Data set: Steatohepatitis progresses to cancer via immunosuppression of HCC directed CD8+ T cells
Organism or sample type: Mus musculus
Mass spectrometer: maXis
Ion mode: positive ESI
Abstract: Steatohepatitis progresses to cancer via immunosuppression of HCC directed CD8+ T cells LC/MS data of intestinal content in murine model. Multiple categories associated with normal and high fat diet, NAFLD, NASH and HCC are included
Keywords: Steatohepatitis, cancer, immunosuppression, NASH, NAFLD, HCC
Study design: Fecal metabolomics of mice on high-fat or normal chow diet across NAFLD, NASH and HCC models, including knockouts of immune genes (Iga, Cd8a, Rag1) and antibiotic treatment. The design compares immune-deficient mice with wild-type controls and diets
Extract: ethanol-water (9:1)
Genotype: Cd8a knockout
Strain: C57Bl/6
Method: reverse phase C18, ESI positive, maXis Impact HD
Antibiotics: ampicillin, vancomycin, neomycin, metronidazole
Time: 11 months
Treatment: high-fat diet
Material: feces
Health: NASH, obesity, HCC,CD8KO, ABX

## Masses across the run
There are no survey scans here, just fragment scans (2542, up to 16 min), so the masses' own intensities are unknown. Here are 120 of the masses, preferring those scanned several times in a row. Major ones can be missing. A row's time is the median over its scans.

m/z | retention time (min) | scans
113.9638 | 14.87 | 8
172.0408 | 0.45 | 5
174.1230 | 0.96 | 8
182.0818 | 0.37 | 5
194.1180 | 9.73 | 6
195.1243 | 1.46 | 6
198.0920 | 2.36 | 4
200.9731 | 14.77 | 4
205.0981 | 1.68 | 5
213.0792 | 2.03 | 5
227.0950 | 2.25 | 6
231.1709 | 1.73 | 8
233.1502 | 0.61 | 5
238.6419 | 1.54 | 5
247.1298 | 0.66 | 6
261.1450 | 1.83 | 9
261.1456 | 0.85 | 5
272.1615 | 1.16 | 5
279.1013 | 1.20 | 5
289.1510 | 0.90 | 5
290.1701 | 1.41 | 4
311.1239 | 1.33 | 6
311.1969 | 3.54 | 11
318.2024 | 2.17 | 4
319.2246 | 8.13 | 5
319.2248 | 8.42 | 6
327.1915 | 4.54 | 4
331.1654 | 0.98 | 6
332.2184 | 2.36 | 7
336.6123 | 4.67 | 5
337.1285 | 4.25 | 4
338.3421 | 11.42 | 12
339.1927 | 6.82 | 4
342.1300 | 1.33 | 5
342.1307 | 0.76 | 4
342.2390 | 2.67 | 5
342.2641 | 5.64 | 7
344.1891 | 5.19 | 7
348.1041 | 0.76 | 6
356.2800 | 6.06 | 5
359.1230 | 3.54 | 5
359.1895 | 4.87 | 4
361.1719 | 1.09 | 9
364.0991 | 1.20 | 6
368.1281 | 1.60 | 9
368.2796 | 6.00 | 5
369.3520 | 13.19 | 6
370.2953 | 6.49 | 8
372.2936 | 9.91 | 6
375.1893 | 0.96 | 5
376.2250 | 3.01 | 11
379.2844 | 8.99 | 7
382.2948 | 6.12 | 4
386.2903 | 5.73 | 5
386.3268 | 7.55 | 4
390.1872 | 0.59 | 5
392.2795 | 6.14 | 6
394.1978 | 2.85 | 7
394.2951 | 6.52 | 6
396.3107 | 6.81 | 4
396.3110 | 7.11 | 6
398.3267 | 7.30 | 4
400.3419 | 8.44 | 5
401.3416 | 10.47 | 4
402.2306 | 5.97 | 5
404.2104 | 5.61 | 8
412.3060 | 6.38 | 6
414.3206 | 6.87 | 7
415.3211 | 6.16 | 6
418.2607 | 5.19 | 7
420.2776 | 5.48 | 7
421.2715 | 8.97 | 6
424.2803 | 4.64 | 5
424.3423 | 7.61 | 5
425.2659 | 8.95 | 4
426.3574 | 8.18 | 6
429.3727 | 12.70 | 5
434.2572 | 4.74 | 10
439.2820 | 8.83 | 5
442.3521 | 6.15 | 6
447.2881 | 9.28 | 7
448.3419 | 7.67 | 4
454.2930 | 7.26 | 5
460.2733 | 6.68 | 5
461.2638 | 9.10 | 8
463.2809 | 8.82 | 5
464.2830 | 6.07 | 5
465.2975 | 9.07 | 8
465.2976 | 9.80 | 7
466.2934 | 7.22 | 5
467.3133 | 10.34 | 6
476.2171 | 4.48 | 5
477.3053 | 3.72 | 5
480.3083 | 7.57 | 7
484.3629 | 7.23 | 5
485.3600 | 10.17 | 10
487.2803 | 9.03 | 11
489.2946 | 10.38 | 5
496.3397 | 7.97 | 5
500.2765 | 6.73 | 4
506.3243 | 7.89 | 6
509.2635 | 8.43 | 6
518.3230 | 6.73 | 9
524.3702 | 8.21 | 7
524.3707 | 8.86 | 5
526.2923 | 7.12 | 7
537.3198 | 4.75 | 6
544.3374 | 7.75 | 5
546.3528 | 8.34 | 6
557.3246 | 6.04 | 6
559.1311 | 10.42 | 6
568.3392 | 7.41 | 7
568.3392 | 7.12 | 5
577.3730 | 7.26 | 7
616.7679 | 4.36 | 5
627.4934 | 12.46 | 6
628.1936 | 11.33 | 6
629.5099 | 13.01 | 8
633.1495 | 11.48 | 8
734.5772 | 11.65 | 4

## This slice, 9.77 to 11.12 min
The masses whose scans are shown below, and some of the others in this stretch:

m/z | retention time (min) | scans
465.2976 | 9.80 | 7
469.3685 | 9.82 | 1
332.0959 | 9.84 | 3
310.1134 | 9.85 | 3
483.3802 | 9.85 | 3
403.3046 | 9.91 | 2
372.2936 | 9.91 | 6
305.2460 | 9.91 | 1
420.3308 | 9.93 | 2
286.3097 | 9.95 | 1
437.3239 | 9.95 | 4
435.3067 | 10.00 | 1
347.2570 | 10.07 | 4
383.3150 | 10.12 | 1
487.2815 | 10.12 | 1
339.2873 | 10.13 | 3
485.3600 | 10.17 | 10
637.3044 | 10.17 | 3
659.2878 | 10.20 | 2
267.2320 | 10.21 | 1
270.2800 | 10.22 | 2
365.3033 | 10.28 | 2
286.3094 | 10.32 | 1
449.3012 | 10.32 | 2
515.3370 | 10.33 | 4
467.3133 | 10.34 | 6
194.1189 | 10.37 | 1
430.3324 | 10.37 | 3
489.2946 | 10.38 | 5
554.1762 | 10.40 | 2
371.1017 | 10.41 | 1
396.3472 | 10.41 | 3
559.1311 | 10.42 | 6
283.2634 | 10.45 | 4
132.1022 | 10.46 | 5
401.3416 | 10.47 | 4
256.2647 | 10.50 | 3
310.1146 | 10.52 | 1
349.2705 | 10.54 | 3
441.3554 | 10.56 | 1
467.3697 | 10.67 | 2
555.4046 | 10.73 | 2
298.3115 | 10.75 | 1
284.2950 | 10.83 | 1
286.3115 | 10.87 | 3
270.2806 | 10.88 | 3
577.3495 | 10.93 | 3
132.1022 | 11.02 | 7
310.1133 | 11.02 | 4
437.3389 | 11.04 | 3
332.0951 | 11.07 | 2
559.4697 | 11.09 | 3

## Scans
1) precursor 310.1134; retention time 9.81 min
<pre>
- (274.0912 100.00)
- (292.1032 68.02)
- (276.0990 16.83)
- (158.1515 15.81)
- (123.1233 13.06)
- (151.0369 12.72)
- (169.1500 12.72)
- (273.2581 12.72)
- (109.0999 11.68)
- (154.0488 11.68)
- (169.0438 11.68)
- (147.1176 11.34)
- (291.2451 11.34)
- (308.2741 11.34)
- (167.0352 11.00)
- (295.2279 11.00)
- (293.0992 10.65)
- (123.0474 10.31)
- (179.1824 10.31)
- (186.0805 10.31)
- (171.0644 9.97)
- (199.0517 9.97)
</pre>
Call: Composition C11H20NO9+; not identified further. Confidence 0.98.
Assigned peaks: m/z 109.0999 C8H13+; m/z 154.0488 C7H8NO3+; m/z 167.0352 C8H7O4+; m/z 171.0644 C8H11O4+; m/z 274.0912 C11H16NO7+ loss of 2 H2O; m/z 292.1032 C11H18NO8+ loss of H2O
Structure candidates for C11H19NO9 [M+H]+, most likely first: 0.25 N-acetylneuraminate, CC(=O)NC1C(O)CC(O)(C(=O)O)OC1C(O)C(O)CO; 0.12 CC(=O)NC(C(O)C(O)CO)C1OC(O)(C(=O)O)CC1O; 0.11 Aceneuramic acid, CC(=O)NC(C(O)CC(=O)C(=O)O)C(O)C(O)C(O)CO; 0.07 CC(=O)NC1C(O)CC2(OC1C(O)C(O)CO)OC2(O)O; 0.45 not listed

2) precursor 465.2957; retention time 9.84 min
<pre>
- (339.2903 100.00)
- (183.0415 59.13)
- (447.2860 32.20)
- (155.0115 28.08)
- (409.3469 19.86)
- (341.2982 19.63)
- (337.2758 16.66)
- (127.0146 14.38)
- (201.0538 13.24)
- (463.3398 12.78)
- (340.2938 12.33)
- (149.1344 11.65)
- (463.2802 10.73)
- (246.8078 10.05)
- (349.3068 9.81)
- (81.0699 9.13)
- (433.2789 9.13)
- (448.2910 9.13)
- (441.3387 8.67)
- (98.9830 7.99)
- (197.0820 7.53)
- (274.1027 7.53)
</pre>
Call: Tentative composition C23H46O7P+. Confidence 0.58.
Assigned peaks: m/z 81.0699 C6H9+; m/z 98.9830 H4O4P+; m/z 127.0146 C2H8O4P+; m/z 183.0415 C5H12O5P+; m/z 197.0820 C10H13O4+; m/z 337.2758 C21H37O3+; m/z 339.2903 C21H39O3+; m/z 447.2860 C23H44O6P+ loss of H2O
Structure candidates for C23H45O7P [M+H]+, most likely first: 0.38 CCCCCCCCC=CCCCCCCCC(=O)OCC(O)COP(=O)(O)OCC; 0.14 CCCCCCCCC=CCCCCCCCC(=O)OCC(O)COP(=O)(OC)OC; 0.48 not listed

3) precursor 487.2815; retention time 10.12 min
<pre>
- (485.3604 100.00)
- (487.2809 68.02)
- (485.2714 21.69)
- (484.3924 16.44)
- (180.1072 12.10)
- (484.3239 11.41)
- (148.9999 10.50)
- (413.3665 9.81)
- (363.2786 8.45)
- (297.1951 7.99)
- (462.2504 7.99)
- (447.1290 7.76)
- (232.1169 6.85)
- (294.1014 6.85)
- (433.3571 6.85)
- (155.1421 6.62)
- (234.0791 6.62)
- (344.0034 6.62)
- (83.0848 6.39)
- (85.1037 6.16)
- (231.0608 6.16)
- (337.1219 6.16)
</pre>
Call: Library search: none. No formula scored well. By mass alone: 83.0848 C6H11+.

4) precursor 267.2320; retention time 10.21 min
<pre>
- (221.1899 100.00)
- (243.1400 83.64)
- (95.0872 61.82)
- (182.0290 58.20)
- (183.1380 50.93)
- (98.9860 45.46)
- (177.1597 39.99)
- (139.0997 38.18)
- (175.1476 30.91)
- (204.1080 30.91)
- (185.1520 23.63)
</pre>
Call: [M+H]+ of C17H30O2; best candidate, uncertain: Hydroprene, CCOC(=O)C=C(C)C=CCC(C)CCCC(C)C.

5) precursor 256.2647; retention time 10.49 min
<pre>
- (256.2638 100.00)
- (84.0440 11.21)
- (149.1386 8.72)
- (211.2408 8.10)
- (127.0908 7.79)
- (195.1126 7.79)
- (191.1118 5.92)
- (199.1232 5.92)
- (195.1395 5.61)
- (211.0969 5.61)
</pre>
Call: Tentative composition C16H34NO+. This scan alone may not settle the call.

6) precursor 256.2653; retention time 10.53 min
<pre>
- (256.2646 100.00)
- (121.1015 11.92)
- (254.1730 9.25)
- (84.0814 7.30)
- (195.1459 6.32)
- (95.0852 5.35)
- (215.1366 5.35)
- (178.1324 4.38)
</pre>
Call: Tentative composition C16H34NO+. This scan alone may not settle the call.

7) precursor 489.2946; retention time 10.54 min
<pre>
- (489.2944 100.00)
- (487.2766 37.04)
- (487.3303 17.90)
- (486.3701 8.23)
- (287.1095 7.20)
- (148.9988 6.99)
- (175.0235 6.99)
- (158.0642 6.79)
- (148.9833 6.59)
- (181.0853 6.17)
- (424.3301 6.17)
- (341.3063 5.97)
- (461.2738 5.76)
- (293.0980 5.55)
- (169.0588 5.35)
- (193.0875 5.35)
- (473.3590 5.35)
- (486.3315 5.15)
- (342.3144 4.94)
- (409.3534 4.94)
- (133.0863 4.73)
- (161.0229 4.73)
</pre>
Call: Tentative composition C23H47NaO7P+. This scan alone may not settle the call.

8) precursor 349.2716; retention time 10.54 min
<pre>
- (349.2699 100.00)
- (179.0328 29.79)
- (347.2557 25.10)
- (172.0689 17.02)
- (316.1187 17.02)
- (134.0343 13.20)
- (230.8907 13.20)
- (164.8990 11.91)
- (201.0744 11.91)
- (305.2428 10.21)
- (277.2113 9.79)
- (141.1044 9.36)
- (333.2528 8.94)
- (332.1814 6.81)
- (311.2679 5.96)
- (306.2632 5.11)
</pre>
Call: Tentative composition C22H37O3+. This scan alone may not settle the call.

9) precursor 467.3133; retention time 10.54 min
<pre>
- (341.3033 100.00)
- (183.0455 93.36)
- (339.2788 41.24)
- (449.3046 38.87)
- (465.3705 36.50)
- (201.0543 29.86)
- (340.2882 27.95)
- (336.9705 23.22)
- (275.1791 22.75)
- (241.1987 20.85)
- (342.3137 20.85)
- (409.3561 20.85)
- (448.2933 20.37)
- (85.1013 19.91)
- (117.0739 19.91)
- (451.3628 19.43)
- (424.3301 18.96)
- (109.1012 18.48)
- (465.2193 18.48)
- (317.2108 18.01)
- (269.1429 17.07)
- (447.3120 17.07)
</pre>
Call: Tentative composition C23H48O7P+. This scan alone may not settle the call.

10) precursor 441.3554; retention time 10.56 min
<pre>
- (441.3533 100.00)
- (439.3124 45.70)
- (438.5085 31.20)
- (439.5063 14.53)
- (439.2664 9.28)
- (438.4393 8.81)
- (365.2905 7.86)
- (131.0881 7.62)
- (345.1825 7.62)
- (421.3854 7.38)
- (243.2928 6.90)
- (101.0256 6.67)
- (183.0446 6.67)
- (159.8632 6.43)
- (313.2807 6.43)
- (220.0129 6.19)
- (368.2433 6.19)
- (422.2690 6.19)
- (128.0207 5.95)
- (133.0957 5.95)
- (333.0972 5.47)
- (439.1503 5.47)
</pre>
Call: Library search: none. No formula scored well. By mass alone: 133.0957 C5H13N2O2+.

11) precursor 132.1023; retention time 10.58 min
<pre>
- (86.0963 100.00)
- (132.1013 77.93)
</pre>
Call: Likely formula C6H13NO2 ([M+H]+, ion C6H14NO2+). Confidence 0.86. Class: Carboxylic acids and derivatives.
Assigned peaks: m/z 86.0963 C5H12N+ loss of CH2O2; m/z 132.1013 precursor

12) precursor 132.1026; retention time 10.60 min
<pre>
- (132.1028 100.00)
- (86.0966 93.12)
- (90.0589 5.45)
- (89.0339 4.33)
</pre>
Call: Likely formula C6H13NO2 ([M+H]+, ion C6H14NO2+). Confidence 0.87. Class: Carboxylic acids and derivatives.
Assigned peaks: m/z 86.0966 C5H12N+ loss of CH2O2; m/z 132.1028 precursor
Structure candidates for C6H13NO2 [M+H]+, most likely first: 0.34 Isoleucine, CCC(C)C(N)C(=O)O; 0.05 Leucine, CC(C)CC(N)C(=O)O; 0.61 not listed

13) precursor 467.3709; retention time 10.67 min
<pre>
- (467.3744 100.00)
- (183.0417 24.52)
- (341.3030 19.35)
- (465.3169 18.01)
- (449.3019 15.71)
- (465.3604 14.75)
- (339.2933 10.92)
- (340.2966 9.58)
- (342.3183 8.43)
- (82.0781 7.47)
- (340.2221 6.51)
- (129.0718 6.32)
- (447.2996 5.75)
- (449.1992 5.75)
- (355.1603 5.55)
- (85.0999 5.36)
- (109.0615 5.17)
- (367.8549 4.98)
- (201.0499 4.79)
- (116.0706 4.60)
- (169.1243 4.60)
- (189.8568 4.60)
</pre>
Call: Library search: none. No formula scored well. By mass alone: 116.0706 C5H10NO2+, 85.0999 C6H13+.

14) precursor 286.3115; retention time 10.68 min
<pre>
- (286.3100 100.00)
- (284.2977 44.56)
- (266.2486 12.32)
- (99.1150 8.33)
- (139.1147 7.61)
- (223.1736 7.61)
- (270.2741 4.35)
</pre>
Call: Tentative composition C18H40NO+. This scan alone may not settle the call.

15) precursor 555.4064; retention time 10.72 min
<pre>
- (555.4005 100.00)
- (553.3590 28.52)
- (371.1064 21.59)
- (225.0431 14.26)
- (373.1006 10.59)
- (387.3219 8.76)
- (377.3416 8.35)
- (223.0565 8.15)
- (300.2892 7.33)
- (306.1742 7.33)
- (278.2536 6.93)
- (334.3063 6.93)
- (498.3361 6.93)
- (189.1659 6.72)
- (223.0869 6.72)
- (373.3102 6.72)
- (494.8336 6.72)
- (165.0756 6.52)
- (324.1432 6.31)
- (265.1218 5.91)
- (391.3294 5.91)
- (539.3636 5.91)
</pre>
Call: Tentative composition C35H55O5+. This scan alone may not settle the call.

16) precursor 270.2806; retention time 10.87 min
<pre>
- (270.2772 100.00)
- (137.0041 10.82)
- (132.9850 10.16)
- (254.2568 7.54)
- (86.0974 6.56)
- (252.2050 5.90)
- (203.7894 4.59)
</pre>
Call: Tentative composition C17H36NO+. This scan alone may not settle the call.

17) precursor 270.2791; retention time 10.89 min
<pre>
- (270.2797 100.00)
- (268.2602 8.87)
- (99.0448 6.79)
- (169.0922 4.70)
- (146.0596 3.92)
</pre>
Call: Tentative composition C17H36NO+. This scan alone may not settle the call.

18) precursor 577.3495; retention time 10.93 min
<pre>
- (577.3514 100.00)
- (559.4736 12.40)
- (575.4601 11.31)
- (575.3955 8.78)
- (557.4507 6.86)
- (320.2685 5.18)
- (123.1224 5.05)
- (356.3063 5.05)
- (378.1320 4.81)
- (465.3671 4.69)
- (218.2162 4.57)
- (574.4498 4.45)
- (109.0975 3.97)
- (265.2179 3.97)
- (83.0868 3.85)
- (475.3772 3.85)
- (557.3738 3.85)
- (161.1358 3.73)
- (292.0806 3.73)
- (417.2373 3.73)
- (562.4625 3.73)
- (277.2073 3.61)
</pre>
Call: Tentative composition C34H50NaO6+. This ion alone may not settle the call.

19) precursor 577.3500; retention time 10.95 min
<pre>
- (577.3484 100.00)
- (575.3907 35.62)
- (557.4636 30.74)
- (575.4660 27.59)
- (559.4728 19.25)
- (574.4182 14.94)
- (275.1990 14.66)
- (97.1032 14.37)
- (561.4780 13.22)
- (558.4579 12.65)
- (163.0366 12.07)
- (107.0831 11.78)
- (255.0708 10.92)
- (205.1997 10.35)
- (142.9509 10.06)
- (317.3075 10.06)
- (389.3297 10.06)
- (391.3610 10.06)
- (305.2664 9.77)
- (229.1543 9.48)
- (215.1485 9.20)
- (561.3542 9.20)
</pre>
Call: Tentative composition C34H50NaO6+. This ion alone may not settle the call.

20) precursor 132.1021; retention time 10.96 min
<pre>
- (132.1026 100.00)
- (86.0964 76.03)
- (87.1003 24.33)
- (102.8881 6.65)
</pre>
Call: Likely formula C6H13NO2 ([M+H]+, ion C6H14NO2+). Confidence 0.89. Class: Carboxylic acids and derivatives.
Assigned peaks: m/z 86.0964 C5H12N+ loss of CH2O2; m/z 132.1026 precursor
Structure candidates for C6H13NO2 [M+H]+, most likely first: 0.34 Isoleucine, CCC(C)C(N)C(=O)O; 0.04 Leucine, CC(C)CC(N)C(=O)O; 0.62 not listed

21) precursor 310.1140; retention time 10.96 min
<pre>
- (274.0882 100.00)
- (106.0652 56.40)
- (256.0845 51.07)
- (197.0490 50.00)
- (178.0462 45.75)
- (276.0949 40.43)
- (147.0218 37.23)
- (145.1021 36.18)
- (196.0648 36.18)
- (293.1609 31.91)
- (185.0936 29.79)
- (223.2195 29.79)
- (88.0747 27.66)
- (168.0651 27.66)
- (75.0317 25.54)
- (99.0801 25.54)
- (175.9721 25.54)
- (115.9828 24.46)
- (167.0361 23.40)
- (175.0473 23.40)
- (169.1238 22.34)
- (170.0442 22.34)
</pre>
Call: Composition C11H20NO9+; not identified further. This scan alone may not settle the call.

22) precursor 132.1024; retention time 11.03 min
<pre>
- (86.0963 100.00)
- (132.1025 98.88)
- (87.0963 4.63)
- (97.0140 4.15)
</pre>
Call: Tentatively Leucine, CC(C)CC(N)C(=O)O or a related isomer (C6H13NO2, [M+H]+). Confidence 0.63. Class: Carboxylic acids and derivatives.
Assigned peaks: m/z 86.0963 C5H12N+ loss of CH2O2; m/z 132.1025 precursor

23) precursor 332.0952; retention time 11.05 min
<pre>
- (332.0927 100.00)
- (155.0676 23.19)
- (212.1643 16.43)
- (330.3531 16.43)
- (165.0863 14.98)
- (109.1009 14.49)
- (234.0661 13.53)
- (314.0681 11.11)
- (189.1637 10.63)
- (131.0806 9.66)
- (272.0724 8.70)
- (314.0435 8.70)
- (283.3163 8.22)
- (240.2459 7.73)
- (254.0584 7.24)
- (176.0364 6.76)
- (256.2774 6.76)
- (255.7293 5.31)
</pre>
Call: Composition C11H19NNaO9+; not identified further. This scan alone may not settle the call.

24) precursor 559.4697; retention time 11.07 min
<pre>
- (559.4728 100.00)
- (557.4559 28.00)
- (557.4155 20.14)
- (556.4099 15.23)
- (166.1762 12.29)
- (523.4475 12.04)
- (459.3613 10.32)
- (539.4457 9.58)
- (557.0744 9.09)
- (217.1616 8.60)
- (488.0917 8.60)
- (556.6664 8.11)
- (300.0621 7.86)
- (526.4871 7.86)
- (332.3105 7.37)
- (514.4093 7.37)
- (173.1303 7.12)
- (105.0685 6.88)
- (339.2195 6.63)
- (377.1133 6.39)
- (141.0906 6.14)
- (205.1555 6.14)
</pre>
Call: Tentative composition C36H63O4+. This scan alone may not settle the call.

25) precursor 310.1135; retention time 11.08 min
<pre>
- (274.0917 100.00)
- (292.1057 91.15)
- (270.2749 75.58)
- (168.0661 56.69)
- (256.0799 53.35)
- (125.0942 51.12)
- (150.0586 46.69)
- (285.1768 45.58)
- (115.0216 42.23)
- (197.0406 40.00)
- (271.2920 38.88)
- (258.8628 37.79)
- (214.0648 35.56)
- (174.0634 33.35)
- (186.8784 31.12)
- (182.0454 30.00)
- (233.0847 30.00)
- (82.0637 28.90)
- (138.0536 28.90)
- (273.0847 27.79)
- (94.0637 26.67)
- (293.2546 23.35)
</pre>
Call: Tentative composition C11H20NO9+.

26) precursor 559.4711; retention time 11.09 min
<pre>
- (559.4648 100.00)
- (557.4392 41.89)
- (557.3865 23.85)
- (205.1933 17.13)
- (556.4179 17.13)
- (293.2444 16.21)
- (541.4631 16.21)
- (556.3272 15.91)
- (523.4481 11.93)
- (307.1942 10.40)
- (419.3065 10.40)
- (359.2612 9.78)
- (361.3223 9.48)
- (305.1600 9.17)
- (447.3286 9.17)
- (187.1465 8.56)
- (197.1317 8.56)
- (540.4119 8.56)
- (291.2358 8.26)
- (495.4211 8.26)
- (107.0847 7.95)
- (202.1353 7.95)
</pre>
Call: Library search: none. No formula scored well. Precursor loses H2O to 541.4631, 2 H2O to 523.4481.

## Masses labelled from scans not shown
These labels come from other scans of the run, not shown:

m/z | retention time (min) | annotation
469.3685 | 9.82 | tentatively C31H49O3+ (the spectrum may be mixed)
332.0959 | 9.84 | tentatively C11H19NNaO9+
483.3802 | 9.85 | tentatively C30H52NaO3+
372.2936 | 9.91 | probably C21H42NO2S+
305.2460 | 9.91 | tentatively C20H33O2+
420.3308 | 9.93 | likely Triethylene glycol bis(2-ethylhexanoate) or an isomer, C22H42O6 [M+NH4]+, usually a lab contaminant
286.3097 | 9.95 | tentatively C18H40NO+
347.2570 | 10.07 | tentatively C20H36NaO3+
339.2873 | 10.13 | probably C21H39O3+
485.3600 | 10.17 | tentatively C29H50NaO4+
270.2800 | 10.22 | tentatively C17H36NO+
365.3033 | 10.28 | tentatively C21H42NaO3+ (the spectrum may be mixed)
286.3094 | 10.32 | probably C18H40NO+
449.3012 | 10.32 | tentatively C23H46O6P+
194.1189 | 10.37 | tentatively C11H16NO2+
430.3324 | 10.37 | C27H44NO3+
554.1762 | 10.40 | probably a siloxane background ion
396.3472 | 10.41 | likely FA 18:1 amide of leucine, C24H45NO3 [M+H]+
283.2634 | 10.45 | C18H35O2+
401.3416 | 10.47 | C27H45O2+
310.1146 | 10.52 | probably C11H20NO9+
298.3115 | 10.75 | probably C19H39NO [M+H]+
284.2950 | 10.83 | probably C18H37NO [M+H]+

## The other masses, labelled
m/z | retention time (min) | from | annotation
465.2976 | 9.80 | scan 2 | tentatively C23H46O7P+
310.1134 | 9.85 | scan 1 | C11H20NO9+
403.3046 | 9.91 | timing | probably [M+H]+ of the molecule that gives 420.3308 (likely Triethylene glycol bis(2-ethylhexanoate) or an isomer), usually a lab contaminant
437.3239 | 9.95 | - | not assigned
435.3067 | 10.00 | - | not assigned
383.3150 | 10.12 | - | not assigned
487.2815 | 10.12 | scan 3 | not assigned
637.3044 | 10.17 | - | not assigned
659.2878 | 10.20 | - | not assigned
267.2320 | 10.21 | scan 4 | tentatively Hydroprene, C17H30O2 [M+H]+
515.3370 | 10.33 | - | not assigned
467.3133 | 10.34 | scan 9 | tentatively C23H48O7P+
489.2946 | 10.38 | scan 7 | tentatively C23H47NaO7P+
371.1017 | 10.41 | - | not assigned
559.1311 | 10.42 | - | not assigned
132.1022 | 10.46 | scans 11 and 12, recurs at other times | probably C6H13NO2 [M+H]+ (perhaps background, or a peak's tail)
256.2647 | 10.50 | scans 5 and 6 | tentatively C16H34NO+
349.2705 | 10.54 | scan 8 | tentatively C22H37O3+
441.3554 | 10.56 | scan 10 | not assigned
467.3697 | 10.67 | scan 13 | not assigned
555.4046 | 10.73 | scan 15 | tentatively C35H55O5+
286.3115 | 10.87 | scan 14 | tentatively C18H40NO+
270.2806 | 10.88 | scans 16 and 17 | tentatively C17H36NO+
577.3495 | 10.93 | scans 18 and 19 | tentatively C34H50NaO6+
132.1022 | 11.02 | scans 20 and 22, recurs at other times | tentatively Leucine or an isomer, C6H13NO2 [M+H]+ (perhaps background, or a peak's tail)
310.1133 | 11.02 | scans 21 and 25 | probably C11H20NO9+
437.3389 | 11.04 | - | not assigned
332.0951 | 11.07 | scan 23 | probably C11H19NNaO9+
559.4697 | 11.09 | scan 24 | tentatively C36H63O4+

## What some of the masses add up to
- At 9.93 min, 2 masses probably come from one molecule, likely Triethylene glycol bis(2-ethylhexanoate) or an isomer (C22H42O6), usually a lab contaminant: 420.3308 [M+NH4]+ and 403.3046 [M+H]+.